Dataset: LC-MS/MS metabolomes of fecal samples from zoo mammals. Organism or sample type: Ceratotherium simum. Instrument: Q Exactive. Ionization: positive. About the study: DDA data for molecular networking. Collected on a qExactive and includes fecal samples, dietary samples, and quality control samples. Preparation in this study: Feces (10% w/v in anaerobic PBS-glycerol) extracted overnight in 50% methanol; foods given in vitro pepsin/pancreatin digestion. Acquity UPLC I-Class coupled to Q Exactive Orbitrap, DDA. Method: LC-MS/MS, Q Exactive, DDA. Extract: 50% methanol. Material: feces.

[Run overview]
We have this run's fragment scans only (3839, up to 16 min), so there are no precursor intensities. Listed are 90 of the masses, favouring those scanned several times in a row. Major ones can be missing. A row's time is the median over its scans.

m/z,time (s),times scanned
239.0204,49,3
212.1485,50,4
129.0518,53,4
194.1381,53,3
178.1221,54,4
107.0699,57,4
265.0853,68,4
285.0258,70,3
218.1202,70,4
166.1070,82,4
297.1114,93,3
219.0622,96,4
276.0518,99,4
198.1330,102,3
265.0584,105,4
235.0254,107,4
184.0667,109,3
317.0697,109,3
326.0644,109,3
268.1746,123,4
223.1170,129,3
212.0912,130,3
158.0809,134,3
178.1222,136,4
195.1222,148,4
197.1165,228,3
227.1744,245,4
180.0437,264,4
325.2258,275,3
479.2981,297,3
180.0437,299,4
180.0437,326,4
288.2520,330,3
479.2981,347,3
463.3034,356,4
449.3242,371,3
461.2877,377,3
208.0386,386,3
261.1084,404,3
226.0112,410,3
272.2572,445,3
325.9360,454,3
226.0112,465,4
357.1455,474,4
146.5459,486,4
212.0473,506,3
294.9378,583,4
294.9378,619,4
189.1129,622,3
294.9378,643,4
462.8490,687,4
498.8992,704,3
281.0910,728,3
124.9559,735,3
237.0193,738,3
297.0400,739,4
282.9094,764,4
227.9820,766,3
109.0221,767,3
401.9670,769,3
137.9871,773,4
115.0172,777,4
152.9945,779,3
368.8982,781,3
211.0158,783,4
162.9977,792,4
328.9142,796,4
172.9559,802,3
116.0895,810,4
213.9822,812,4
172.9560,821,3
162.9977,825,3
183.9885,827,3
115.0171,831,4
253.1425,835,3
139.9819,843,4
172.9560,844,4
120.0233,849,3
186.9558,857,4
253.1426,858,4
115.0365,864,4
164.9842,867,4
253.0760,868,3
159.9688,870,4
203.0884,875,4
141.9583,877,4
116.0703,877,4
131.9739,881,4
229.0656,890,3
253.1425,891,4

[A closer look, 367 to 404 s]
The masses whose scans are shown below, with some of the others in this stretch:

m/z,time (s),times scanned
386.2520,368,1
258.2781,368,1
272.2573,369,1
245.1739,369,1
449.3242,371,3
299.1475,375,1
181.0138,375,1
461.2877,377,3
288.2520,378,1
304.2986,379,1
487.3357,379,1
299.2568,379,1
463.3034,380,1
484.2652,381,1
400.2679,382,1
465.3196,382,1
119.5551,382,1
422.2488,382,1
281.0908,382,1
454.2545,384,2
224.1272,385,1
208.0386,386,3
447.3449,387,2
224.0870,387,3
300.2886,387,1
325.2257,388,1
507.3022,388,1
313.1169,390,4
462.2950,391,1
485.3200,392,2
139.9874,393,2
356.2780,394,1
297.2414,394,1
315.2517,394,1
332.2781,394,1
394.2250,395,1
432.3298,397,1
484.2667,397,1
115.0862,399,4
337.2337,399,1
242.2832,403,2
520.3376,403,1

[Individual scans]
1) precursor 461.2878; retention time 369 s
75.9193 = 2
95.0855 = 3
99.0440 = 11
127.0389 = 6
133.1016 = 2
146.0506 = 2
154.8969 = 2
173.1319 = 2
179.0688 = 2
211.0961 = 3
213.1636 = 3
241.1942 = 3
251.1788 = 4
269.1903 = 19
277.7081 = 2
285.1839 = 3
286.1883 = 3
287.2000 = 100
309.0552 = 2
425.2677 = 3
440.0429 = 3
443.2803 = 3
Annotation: Ion formula C27H41O6+; adduct and structure open.
Annotated peaks: 99.0440 C5H7O2+; 127.0389 C6H7O3+; 251.1788 C19H23+; 269.1903 C19H25O+; 287.2000 C19H27O2+

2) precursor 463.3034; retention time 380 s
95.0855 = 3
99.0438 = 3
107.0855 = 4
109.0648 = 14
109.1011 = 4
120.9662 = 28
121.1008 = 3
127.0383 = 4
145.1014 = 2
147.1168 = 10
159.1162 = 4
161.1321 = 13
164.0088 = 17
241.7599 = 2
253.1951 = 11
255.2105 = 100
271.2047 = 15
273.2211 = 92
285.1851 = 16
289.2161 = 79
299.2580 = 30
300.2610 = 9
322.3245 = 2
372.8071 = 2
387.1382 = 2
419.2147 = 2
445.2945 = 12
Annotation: Ion formula C27H43O6+; adduct and structure open.
Annotated peaks: 107.0855 C8H11+; 109.0648 C7H9O+; 109.1011 C8H13+; 147.1168 C11H15+; 161.1321 C12H17+; 253.1951 C19H25+; 255.2105 C19H27+; 271.2047 C19H27O+; 273.2211 C19H29O+; 285.1851 C19H25O2+; 289.2161 C19H29O2+; 299.2580 C18H35O3+; 445.2945 C27H41O5+ loss of H2O

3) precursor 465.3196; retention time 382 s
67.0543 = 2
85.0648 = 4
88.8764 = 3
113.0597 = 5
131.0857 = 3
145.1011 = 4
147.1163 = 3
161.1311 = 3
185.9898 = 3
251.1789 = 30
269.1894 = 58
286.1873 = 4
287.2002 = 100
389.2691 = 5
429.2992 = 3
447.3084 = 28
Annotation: C27H45O6+; most likely C27H44O6 as [M+H]+. No structure assigned.
Annotated peaks: 85.0648 C5H9O+; 113.0597 C6H9O2+; 251.1789 C19H23+; 287.2002 C19H27O2+; 389.2691 C24H37O4+ loss of C3H8O2
Structure candidates for C27H44O6 [M+H]+, most likely first: atroviolacegenin, CC1C2C(CC3C4CC(O)C5CC(O)C(O)CC5(C)C4CCC32C)OC12CCC(CO)CO2, p=0.30; something else, p=0.70

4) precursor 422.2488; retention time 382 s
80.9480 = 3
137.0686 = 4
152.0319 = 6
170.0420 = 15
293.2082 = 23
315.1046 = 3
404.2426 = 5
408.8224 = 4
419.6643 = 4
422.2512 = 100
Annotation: Ion formula probably C21H37NNaO6+.
Annotated peaks: 152.0319 C5H7NNaO3+; 170.0420 C5H9NNaO4+; 293.2082 C16H30NaO3+; 422.2512 C21H37NNaO6+ precursor
Structure candidates for C21H37NO6 [M+Na]+, most likely first: 2-(2-oxohexadecanoylamino)pentanedioic acid, CCCCCCCCCCCCCCC(=O)C(=O)NC(CCC(=O)O)C(=O)O, p=0.08; CCCCCC(=O)CCCCCCCCCC(=O)NC(CCC(=O)O)C(=O)O (in silico), p=0.05; something else, p=0.87

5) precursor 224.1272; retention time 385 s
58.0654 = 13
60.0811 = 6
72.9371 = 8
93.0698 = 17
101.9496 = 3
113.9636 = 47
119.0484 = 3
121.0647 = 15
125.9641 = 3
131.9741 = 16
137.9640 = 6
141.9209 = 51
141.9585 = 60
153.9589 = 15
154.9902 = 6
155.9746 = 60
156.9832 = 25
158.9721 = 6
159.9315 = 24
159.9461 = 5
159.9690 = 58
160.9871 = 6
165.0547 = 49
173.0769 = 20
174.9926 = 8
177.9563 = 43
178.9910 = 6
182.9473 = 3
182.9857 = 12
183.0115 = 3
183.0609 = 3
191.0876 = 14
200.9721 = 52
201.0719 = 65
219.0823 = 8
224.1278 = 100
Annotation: Ion formula probably C12H18NO3+. This spectrum alone may not be enough to confirm it. Much of the strong signal is not assigned to this ion.

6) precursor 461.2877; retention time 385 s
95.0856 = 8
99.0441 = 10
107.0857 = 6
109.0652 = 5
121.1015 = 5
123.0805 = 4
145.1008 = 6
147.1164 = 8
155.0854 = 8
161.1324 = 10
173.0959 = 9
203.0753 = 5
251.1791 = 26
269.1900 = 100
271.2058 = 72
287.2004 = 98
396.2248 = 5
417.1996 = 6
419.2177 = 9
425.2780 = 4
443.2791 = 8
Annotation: Ion formula C27H41O6+; adduct and structure open.
Annotated peaks: 95.0856 C7H11+; 99.0441 C5H7O2+; 107.0857 C8H11+; 109.0652 C7H9O+; 121.1015 C9H13+; 145.1008 C11H13+; 147.1164 C11H15+; 155.0854 C12H11+; 161.1324 C12H17+; 173.0959 C12H13O+; 251.1791 C19H23+; 269.1900 C19H25O+; 271.2058 C19H27O+; 287.2004 C19H27O2+; 443.2791 C27H39O5+ loss of H2O

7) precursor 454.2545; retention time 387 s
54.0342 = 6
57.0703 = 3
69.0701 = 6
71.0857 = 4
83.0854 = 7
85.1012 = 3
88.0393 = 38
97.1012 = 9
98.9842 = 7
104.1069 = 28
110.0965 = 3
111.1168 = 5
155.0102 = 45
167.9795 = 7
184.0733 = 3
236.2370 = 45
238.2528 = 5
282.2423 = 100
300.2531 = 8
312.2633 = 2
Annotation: Tentatively the lipid LPS O-14:1 (C20H40NO8P, [M+H]+).
Annotated peaks: 54.0342 C3H4N+; 69.0701 C5H9+; 71.0857 C5H11+; 83.0854 C6H11+; 88.0393 C3H6NO2+; 97.1012 C7H13+; 98.9842 H4O4P+; 104.1069 C5H14NO+; 111.1168 C8H15+; 155.0102 C3H8O5P+; 236.2370 C16H30N+; 238.2528 C16H32N+; 282.2423 C17H32NO2+; 300.2531 C17H34NO3+

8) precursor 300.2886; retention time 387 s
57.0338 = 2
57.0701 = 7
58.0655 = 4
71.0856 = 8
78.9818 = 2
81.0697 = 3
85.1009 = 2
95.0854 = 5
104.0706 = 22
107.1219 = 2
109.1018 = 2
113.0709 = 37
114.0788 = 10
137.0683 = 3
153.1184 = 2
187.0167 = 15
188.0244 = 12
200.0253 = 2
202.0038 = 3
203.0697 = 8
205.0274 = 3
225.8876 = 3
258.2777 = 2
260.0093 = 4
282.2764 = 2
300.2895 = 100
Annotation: Ion formula probably C18H38NO2+.

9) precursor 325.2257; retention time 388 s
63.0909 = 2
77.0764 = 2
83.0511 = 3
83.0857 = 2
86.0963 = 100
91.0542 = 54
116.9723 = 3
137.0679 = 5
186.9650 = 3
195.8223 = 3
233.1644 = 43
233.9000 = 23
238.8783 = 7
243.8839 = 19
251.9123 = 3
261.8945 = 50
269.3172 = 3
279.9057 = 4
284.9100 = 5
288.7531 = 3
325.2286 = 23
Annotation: Likely Denatonium, CC[N+](CC)(CC(=O)Nc1c(C)cccc1C)Cc1ccccc1 (C21H29N2O, [M]+).
Annotated peaks: 86.0963 C5H12N+; 91.0542 C7H7+ benzyl/tropylium; 233.1644 C14H21N2O+ loss of C7H8; 325.2286 C21H29N2O+ precursor
Structure candidates for C21H29N2O [M]+, most likely first: Denatonium, CC[N+](CC)(CC(=O)Nc1c(C)cccc1C)Cc1ccccc1, p=0.89; something else, p=0.11

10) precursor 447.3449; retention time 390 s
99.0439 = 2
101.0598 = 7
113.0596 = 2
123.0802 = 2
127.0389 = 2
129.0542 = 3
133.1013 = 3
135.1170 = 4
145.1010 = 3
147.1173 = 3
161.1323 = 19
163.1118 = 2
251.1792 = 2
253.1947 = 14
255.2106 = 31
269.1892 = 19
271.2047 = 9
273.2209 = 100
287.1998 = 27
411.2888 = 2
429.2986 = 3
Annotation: Ion formula probably C28H47O4+.
Annotated peaks: 101.0598 C5H9O2+; 161.1323 C12H17+; 255.2106 C19H27+; 271.2047 C19H27O+; 273.2209 C19H29O+; 287.1998 C19H27O2+

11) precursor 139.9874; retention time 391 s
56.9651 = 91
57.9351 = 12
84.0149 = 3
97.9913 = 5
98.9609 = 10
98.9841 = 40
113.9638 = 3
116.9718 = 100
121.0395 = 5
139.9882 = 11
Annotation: Reads as inorganic or metal-containing ion.

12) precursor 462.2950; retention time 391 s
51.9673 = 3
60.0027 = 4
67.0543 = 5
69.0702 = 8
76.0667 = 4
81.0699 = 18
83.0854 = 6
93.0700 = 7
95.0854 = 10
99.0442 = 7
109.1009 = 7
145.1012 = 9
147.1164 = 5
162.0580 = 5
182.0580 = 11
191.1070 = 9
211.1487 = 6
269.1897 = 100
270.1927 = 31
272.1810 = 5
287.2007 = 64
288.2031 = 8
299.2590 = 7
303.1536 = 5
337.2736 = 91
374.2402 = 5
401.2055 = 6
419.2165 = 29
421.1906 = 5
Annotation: Ion formula probably C25H40N3O5+.
Annotated peaks: 67.0543 C5H7+; 69.0702 C5H9+; 81.0699 C6H9+; 83.0854 C6H11+; 93.0700 C7H9+; 95.0854 C7H11+; 99.0442 C5H7O2+; 109.1009 C8H13+; 145.1012 C11H13+; 147.1164 C11H15+; 182.0580 C9H10O4+•; 191.1070 C12H15O2+; 211.1487 C16H19+; 269.1897 C19H25O+; 287.2007 C19H27O2+; 299.2590 C18H35O3+; 337.2736 C21H37O3+
Structure candidates for C25H39N3O5 [M+H]+, most likely first: CCC(C)C(N=[N+]=[N-])C(=O)OC1CCC2C3CC(=O)C4CC(O)C(O)CC4(C)C3CCC12C, p=0.20; something else, p=0.80

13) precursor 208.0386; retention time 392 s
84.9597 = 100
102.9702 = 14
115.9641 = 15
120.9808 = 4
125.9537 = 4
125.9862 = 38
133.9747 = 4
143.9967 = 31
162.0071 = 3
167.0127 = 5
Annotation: Probably not a sample metabolite as such: calcium adduct ion, CaC7H10N3O2+.

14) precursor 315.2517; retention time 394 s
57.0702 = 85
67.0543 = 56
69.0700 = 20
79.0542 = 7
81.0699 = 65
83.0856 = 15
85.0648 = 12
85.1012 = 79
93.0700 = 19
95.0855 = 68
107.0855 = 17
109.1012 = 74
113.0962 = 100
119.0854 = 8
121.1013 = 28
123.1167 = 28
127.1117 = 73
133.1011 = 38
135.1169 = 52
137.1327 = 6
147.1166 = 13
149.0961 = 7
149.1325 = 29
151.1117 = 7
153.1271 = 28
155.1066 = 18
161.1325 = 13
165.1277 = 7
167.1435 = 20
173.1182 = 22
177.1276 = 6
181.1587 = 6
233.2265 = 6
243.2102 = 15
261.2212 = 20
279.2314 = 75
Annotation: Tentatively the lipid FA 18:1;O2 (C18H34O4, [M+H]+).
Annotated peaks: 57.0702 C4H9+; 67.0543 C5H7+; 69.0700 C5H9+; 79.0542 C6H7+; 81.0699 C6H9+; 83.0856 C6H11+; 85.0648 C5H9O+; 85.1012 C6H13+; 93.0700 C7H9+; 95.0855 C7H11+; 107.0855 C8H11+; 109.1012 C8H13+; 113.0962 C7H13O+; 119.0854 C9H11+; 121.1013 C9H13+; 123.1167 C9H15+; 127.1117 C8H15O+; 133.1011 C10H13+; 135.1169 C10H15+; 137.1327 C10H17+; 147.1166 C11H15+; 149.0961 C10H13O+; 149.1325 C11H17+; 151.1117 C10H15O+; 153.1271 C10H17O+; 155.1066 C9H15O2+; 161.1325 C12H17+; 165.1277 C11H17O+; 167.1435 C11H19O+; 181.1587 C12H21O+; 233.2265 C17H29+; 243.2102 C18H27+; 261.2212 C18H29O+ loss of 3 H2O; 279.2314 C18H31O2+ loss of 2 H2O

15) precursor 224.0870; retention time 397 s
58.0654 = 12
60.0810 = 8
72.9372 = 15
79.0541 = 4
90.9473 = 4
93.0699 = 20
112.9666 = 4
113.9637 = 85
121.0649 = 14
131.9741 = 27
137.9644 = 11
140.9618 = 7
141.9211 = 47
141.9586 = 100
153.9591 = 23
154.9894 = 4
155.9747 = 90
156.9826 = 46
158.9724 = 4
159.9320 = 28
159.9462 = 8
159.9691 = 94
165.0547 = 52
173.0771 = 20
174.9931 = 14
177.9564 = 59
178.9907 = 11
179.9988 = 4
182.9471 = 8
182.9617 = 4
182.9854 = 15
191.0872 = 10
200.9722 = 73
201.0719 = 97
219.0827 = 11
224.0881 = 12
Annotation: Small ions: 121.0649 C8H9O+, 93.0699 C7H9+, 58.0654 C3H8N+. Formula: undetermined. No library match.

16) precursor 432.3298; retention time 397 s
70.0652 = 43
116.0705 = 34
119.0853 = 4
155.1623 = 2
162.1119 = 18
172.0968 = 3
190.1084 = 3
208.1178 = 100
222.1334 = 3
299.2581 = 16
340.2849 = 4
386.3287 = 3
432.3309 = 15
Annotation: Ion formula probably C23H46NO6+.
Annotated peaks: 70.0652 C4H8N+; 116.0705 C5H10NO2+; 162.1119 C7H16NO3+; 208.1178 C8H18NO5+; 299.2581 C18H35O3+; 432.3309 C23H46NO6+ precursor

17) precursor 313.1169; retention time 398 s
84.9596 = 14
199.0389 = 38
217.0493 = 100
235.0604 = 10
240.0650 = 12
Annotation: Best formula C17H16N2O4 as [M+H]+; not identified further.
Annotated peaks: 199.0389 C12H7O3+; 217.0493 C12H9O4+ loss of C5H8N2; 240.0650 C14H10NO3+ loss of C3H7NO

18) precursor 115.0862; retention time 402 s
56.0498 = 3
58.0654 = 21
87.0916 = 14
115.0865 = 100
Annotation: C5H11N2O+; most likely C5H10N2O as [M+H]+. No structure assigned.
Annotated peaks: 56.0498 C3H6N+ loss of C2H5NO; 58.0654 C3H8N+ loss of C2H3NO; 87.0916 C4H11N2+ loss of CO; 115.0865 C5H11N2O+ precursor
Structure candidates for C5H10N2O [M+H]+, most likely first: 1,3-Dimethyl-2-imidazolidinone, CN1CCN(C)C1=O, p=0.34; 1-methylpiperazin-2-one, CN1CCNCC1=O, p=0.07; something else, p=0.59

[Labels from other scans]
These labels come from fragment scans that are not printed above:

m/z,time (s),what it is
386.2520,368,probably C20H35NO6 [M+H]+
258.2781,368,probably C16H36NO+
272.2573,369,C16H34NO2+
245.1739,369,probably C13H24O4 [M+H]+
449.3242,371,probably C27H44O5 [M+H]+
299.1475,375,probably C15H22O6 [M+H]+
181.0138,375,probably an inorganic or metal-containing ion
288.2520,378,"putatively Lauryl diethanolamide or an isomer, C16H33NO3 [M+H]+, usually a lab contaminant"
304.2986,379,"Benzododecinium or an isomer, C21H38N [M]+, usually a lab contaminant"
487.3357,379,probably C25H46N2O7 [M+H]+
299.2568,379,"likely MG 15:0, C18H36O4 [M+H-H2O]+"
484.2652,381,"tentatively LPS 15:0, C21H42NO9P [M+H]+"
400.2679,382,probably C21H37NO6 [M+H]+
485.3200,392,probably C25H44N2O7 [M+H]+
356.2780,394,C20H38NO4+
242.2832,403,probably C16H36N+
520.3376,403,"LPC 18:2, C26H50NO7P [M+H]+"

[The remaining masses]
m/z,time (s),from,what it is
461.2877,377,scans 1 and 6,C27H41O6+
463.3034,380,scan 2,C27H43O6+
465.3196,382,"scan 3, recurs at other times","probably C27H44O6 [M+H]+ (perhaps background, or a peak's tail)"
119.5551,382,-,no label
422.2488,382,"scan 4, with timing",probably [M+Na]+ of the molecule that gives 400.2679 (C21H37NO6)
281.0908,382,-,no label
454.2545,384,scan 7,"tentatively LPS O-14:1, C20H40NO8P [M+H]+"
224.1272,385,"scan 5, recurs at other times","tentatively C12H18NO3+ (the spectrum may be mixed) (perhaps background, or a peak's tail)"
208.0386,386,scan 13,probably a calcium adduct ion
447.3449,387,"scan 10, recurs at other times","tentatively C28H47O4+ (perhaps background, or a peak's tail)"
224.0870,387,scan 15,no label
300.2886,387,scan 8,tentatively C18H38NO2+
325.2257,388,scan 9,"likely Denatonium, C21H29N2O [M]+, usually a lab contaminant"
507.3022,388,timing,probably [M+Na]+ of the molecule that gives 485.3200 (C25H44N2O7)
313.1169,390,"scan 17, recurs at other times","probably C17H16N2O4 [M+H]+ (perhaps background, or a peak's tail)"
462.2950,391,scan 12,tentatively C25H40N3O5+
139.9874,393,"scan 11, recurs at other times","probably an inorganic or metal-containing ion (perhaps background, or a peak's tail)"
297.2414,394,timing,probably [M+H-H2O]+ of the molecule that gives 315.2517 (tentatively FA 18:1;O2)
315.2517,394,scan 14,"tentatively FA 18:1;O2, C18H34O4 [M+H]+"
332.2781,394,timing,probably [M+NH4]+ of the molecule that gives 315.2517 (tentatively FA 18:1;O2)
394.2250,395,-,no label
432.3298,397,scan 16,tentatively C23H46NO6+
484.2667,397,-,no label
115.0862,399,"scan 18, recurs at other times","probably C5H10N2O [M+H]+ (perhaps background, or a peak's tail)"
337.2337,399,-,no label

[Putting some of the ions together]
- At 382 s, 2 masses probably come from one molecule, C21H37NO6: 400.2679 [M+H]+ and 422.2488 [M+Na]+.
- At 392 s, 2 masses probably come from one molecule, C25H44N2O7: 485.3200 [M+H]+ and 507.3022 [M+Na]+.
- At 394 s, 3 masses probably come from one molecule, tentatively FA 18:1;O2 (C18H34O4): 315.2517 [M+H]+, 332.2781 [M+NH4]+ and 297.2414 [M+H-H2O]+.